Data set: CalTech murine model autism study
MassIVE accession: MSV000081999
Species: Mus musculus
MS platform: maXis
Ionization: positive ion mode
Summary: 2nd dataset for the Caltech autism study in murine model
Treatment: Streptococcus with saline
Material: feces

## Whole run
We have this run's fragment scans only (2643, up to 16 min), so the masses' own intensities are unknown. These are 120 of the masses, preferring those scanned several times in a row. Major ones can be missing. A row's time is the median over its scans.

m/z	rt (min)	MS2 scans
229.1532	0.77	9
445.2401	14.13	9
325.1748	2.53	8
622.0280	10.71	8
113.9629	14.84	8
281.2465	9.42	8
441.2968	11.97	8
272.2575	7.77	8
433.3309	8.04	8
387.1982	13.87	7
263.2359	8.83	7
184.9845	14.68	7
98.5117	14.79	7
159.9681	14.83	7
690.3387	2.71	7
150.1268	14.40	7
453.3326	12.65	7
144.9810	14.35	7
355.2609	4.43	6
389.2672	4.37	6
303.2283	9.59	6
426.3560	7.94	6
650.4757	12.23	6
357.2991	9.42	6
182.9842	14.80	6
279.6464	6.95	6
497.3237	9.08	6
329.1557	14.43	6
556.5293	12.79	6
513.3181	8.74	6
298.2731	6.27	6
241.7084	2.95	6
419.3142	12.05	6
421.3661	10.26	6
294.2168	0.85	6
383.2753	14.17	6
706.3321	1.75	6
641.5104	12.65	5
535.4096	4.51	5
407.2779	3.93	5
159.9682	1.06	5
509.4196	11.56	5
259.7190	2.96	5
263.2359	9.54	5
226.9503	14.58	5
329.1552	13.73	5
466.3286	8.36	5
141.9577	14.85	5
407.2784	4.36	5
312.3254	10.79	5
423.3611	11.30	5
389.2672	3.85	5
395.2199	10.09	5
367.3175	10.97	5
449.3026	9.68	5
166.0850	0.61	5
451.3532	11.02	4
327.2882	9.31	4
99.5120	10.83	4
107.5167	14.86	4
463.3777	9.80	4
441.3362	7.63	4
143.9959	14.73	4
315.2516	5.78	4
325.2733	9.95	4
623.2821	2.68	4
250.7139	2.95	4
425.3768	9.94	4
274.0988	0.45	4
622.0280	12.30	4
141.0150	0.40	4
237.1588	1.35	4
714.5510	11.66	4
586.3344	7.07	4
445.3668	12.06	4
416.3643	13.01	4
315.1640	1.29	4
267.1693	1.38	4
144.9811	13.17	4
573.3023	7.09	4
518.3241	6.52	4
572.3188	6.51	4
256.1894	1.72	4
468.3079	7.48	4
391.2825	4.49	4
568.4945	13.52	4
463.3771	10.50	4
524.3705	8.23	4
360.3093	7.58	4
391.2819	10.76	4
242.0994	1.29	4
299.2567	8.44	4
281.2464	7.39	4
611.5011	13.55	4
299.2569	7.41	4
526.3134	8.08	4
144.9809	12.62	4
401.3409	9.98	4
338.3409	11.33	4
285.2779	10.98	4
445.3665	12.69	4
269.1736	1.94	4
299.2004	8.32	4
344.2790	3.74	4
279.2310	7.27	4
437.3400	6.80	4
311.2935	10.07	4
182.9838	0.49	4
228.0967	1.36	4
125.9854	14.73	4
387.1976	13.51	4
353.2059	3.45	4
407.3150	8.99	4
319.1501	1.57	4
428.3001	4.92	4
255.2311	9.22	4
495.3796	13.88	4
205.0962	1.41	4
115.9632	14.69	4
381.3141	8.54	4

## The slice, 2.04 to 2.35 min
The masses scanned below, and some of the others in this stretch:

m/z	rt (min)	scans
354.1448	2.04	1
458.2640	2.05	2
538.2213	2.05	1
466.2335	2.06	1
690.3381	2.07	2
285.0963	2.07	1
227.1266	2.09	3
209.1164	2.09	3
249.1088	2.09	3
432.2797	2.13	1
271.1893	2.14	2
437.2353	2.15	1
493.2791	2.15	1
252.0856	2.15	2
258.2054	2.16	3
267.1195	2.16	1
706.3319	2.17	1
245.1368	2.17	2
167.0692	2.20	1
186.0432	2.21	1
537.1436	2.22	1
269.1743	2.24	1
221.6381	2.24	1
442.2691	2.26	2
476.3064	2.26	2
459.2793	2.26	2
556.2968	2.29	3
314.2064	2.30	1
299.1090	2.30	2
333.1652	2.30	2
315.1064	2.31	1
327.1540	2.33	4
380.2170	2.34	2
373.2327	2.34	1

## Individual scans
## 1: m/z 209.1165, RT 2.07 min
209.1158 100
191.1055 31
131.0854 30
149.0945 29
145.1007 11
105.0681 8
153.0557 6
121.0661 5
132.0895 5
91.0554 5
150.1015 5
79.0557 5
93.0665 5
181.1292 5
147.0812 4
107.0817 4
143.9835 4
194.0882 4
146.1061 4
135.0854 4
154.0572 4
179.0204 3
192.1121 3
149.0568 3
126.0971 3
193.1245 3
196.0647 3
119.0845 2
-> Ion formula C12H17O3+; adduct and structure open.
Annotated peaks: 209.1158 C12H17O3+ (precursor); 191.1055 C12H15O2+ (H2O lost); 149.0945 C10H13O+ (C2H4O2 lost); 145.1007 C11H13+ (CH2O2 + H2O lost); 131.0854 C10H11+ (C2H6O3 lost); 119.0845 C9H11+ (C3H6O3 lost)

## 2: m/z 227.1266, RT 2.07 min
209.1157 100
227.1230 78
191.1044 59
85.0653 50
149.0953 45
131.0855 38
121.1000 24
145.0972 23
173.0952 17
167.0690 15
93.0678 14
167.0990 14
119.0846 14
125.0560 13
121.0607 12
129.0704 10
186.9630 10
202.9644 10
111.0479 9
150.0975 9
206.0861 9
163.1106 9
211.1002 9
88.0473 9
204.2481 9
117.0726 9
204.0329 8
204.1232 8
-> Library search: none. No formula scored well. Losses from the precursor: H2O to 209.1157, 2 H2O to 191.1044, 3 H2O to 173.0952. Fragments with one fitting formula: 121.1000 C9H13+, 119.0846 C9H11+, 85.0653 C5H9O+.

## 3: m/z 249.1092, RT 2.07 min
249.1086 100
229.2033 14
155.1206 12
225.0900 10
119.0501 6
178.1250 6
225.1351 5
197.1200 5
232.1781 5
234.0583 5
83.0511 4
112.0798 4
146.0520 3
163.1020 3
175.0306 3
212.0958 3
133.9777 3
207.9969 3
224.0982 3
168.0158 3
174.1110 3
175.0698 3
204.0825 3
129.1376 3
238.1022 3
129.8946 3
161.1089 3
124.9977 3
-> Ion formula C12H18NaO4+; adduct and structure open. Another ion of the same compound would help confirm this.

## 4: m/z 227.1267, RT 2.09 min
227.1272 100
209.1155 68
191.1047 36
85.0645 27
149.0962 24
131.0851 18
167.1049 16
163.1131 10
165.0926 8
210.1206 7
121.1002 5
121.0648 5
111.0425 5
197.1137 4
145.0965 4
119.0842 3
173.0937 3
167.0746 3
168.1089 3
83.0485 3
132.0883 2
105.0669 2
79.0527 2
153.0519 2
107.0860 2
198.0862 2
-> [M+H]+ of C12H18O4. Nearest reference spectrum 12-hydroxyjasmonic acid, C(C=CCC1C(=O)CCC1CC(=O)O)CO; the fit is partial, so an isomer is as likely. Belongs to Fatty Acyls.
Annotated peaks: 227.1272 C12H19O4+ (precursor); 209.1155 C12H17O3+ (H2O lost); 191.1047 C12H15O2+ (2 H2O lost); 167.1049 C10H15O2+ (C2H4O2 lost); 149.0962 C10H13O+ (C2H6O3 lost); 131.0851 C10H11+; 119.0842 C9H11+; 85.0645 C5H9O+

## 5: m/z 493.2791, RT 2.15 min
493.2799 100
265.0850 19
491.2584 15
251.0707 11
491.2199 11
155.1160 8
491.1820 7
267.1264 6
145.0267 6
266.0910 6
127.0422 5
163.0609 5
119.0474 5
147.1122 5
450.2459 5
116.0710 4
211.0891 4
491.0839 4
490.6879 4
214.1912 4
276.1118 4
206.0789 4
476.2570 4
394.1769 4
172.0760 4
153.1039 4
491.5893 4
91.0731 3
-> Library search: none. No formula scored well. Fragments with one fitting formula: 147.1122 C6H15N2O2+, 116.0710 C5H10NO2+.

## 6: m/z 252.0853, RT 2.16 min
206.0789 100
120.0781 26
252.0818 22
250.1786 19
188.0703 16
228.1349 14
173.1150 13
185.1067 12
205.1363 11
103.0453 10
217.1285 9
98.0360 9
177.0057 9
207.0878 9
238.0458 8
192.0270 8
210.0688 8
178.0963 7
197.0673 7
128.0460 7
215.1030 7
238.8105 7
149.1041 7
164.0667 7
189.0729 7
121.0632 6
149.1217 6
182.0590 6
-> Ion formula C12H14NO5+; adduct and structure open. This scan alone may not settle the call.

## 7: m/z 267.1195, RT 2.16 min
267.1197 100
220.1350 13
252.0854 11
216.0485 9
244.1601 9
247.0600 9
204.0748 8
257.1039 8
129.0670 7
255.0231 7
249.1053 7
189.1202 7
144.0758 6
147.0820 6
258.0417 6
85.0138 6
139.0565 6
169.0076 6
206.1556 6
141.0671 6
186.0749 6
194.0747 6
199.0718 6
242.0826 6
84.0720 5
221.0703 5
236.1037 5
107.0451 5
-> Ion formula C12H20NaO5+; adduct and structure open. Another ion of the same compound would help confirm this.

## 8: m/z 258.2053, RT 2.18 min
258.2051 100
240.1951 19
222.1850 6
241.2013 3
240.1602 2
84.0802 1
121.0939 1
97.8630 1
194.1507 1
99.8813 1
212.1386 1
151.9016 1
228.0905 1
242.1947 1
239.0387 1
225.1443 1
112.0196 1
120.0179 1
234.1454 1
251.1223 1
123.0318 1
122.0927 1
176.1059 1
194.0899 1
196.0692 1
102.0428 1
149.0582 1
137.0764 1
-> Ion C14H28NO3+, likely [M+H]+ of C14H27NO3; structure open.
Annotated peaks: 258.2051 C14H28NO3+ (precursor); 240.1951 C14H26NO2+ (H2O lost); 222.1850 C14H24NO+ (2 H2O lost); 84.0802 C5H10N+

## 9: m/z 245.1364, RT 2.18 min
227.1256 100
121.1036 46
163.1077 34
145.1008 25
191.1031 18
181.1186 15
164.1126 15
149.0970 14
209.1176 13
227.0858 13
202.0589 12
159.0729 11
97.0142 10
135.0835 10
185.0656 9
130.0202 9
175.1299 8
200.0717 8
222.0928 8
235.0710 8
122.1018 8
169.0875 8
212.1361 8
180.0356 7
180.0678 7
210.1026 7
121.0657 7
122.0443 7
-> Best ion formula, uncertain: C12H21O5+. Another ion of the same compound would help confirm this.

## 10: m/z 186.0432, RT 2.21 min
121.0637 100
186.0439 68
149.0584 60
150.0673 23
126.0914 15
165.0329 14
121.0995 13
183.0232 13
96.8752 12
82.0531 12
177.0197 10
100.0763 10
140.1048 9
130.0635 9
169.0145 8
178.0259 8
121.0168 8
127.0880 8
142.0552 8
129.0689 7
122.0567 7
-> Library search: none. No formula scored well. Losses from the precursor: HCl to 150.0673.

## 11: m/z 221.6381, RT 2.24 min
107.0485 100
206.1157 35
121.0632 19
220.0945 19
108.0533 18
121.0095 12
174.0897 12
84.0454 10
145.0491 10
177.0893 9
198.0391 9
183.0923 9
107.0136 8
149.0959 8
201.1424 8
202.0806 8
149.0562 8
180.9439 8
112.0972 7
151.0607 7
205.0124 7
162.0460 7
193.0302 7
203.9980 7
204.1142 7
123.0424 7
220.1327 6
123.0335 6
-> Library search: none. No formula scored well.

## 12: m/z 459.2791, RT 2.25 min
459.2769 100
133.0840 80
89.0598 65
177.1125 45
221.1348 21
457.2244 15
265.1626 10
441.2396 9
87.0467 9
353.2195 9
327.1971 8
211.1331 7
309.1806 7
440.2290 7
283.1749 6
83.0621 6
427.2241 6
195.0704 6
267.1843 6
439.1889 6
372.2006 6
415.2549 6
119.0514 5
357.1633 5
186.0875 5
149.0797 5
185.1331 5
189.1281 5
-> Ion formula C20H43O11+; adduct and structure open.

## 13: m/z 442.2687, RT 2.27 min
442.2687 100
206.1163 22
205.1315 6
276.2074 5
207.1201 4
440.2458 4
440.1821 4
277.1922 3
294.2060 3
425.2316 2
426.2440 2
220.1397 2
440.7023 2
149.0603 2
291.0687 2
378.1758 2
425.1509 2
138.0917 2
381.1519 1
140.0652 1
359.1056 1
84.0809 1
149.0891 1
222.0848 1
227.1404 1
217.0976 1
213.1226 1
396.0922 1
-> Best ion formula, uncertain: C25H36N3O4+.
Annotated peaks: 442.2687 C25H36N3O4+ (precursor); 294.2060 C17H28NO3+; 277.1922 C21H25+; 276.2074 C18H28O2+•; 213.1226 C10H17N2O3+; 206.1163 C12H16NO2+; 205.1315 C12H17N2O+; 84.0809 C5H10N+

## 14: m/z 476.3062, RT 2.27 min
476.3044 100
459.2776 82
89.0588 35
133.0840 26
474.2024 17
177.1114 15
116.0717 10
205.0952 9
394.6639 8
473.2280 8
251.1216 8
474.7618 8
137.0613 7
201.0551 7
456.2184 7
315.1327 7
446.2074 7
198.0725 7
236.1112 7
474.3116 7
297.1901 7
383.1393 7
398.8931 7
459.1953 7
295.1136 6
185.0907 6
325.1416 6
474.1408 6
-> Likely decaethylene glycol, OCCOCCOCCOCCOCCOCCOCCOCCOCCOCCO (C20H42O11, [M+NH4]+).
Annotated peaks: 476.3044 C20H46NO11+ (precursor); 459.2776 C20H43O11+ (NH3 lost); 297.1901 C13H29O7+ (piece *COCCOCCOCCOCCOCCOCCO); 236.1112 C9H18NO6+; 177.1114 C8H17O4+ (piece *CCOCCOCCOCCO); 89.0588 C4H9O2+ (piece *CCOCCO)
Ranked candidates for C20H42O11 [M+NH4]+: 83% decaethylene glycol, OCCOCCOCCOCCOCCOCCOCCOCCOCCOCCO; 17% other

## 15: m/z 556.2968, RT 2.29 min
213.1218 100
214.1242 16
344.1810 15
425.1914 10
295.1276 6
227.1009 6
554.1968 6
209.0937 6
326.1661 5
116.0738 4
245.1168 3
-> Ion C25H42N5O9+, likely [M+H]+ of C25H41N5O9; structure open.
Annotated peaks: 425.1914 C20H29N2O8+; 344.1810 C15H26N3O6+; 326.1661 C10H24N5O7+; 295.1276 C14H19N2O5+; 227.1009 C10H15N2O4+; 213.1218 C10H17N2O3+
Ranked candidates for C25H41N5O9 [M+H]+: 21% CC(=O)NC(C(=O)NC(C(=O)NC(C(=O)N1CCCC1C(=O)N1CCCC1C(=O)O)C(C)C)C(C)O)C(C)O (in silico); 79% other

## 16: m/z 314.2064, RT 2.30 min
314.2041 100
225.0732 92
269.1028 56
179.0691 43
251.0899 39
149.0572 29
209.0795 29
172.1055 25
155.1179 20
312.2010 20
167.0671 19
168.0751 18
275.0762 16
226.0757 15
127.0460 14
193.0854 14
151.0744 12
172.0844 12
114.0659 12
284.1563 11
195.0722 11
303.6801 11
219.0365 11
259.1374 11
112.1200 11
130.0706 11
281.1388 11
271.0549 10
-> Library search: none. No formula scored well. Fragments with one fitting formula: 168.0751 C7H10N3O2+, 155.1179 C8H15N2O+.

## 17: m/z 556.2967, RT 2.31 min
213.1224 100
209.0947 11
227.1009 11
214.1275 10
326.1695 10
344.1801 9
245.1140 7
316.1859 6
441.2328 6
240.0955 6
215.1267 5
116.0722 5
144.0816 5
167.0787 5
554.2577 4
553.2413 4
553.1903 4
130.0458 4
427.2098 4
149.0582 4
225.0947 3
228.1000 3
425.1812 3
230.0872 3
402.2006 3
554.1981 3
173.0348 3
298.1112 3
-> Ion C25H42N5O9+, likely [M+H]+ of C25H41N5O9; structure open. This scan alone may not settle the call.
Annotated peaks: 441.2328 C20H33N4O7+; 344.1801 C15H26N3O6+; 326.1695 C15H24N3O5+; 316.1859 C14H26N3O5+; 240.0955 C10H14N3O4+; 227.1009 C10H15N2O4+; 213.1224 C10H17N2O3+; 209.0947 C15H13O+
Ranked candidates for C25H41N5O9 [M+H]+: 19% CC(=O)NC(C(=O)NC(C(=O)NC(C(=O)N1CCCC1C(=O)N1CCCC1C(=O)O)C(C)C)C(C)O)C(C)O (in silico); 81% other

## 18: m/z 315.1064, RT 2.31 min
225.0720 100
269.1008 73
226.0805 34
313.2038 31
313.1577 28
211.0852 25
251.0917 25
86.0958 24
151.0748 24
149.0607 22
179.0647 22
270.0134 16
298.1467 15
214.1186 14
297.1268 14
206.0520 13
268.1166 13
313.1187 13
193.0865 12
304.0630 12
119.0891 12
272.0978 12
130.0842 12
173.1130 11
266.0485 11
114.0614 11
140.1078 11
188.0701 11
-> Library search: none. No formula scored well. Losses from the precursor: CH2O2 to 269.1008. Fragments with one fitting formula: 86.0958 C5H12N+. Commonly read as 86.0958 (leucine or isoleucine immonium), though other structures fit.

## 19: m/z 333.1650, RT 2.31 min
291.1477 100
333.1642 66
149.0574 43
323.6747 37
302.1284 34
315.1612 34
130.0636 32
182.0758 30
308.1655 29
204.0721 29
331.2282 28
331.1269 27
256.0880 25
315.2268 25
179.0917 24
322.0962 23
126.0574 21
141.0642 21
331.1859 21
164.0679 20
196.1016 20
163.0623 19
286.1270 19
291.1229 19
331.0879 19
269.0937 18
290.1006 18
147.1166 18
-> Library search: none. No formula scored well. Fragments with one fitting formula: 147.1166 C11H15+, 141.0642 C6H9N2O2+, 130.0636 C9H8N+. Commonly read as 130.0636 (indole methylene), though other structures fit.

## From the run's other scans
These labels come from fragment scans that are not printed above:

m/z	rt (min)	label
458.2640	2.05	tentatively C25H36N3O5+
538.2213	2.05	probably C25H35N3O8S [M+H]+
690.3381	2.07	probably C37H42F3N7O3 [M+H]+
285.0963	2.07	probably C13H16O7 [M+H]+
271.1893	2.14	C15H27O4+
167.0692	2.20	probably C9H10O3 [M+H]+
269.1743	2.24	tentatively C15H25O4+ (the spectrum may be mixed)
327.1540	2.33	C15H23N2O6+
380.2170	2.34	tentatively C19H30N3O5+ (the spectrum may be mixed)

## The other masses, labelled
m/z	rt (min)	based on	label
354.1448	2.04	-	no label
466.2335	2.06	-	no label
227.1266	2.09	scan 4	tentatively 12-hydroxyjasmonic acid or an isomer, C12H18O4 [M+H]+
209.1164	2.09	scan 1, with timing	probably [M+H-H2O]+ of the molecule that gives 227.1266 (tentatively 12-hydroxyjasmonic acid or an isomer)
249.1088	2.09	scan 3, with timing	probably [M+Na]+ of the molecule that gives 227.1266 (tentatively 12-hydroxyjasmonic acid or an isomer)
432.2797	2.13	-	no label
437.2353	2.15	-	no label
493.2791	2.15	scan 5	no label
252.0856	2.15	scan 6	probably C12H14NO5+
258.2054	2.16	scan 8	probably C14H27NO3 [M+H]+
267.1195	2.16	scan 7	probably C12H20NaO5+
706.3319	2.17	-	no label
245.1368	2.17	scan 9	tentatively C12H21O5+
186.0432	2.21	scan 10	no label
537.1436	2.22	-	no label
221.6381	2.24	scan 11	no label
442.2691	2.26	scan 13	tentatively C25H36N3O4+
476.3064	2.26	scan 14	likely decaethylene glycol, C20H42O11 [M+NH4]+, usually a lab contaminant
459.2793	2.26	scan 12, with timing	probably [M+H]+ of the molecule that gives 476.3064 (likely decaethylene glycol), usually a lab contaminant
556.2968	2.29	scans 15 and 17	probably C25H41N5O9 [M+H]+
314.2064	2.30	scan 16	no label
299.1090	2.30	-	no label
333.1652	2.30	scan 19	no label
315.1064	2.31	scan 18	no label
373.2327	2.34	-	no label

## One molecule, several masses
- At 2.09 min, 3 masses probably come from one molecule, tentatively 12-hydroxyjasmonic acid or an isomer (C12H18O4): 227.1266 [M+H]+, 249.1088 [M+Na]+ and 209.1164 [M+H-H2O]+.
- At 2.26 min, 2 masses probably come from one molecule, likely decaethylene glycol (C20H42O11), usually a lab contaminant: 476.3064 [M+NH4]+ and 459.2793 [M+H]+.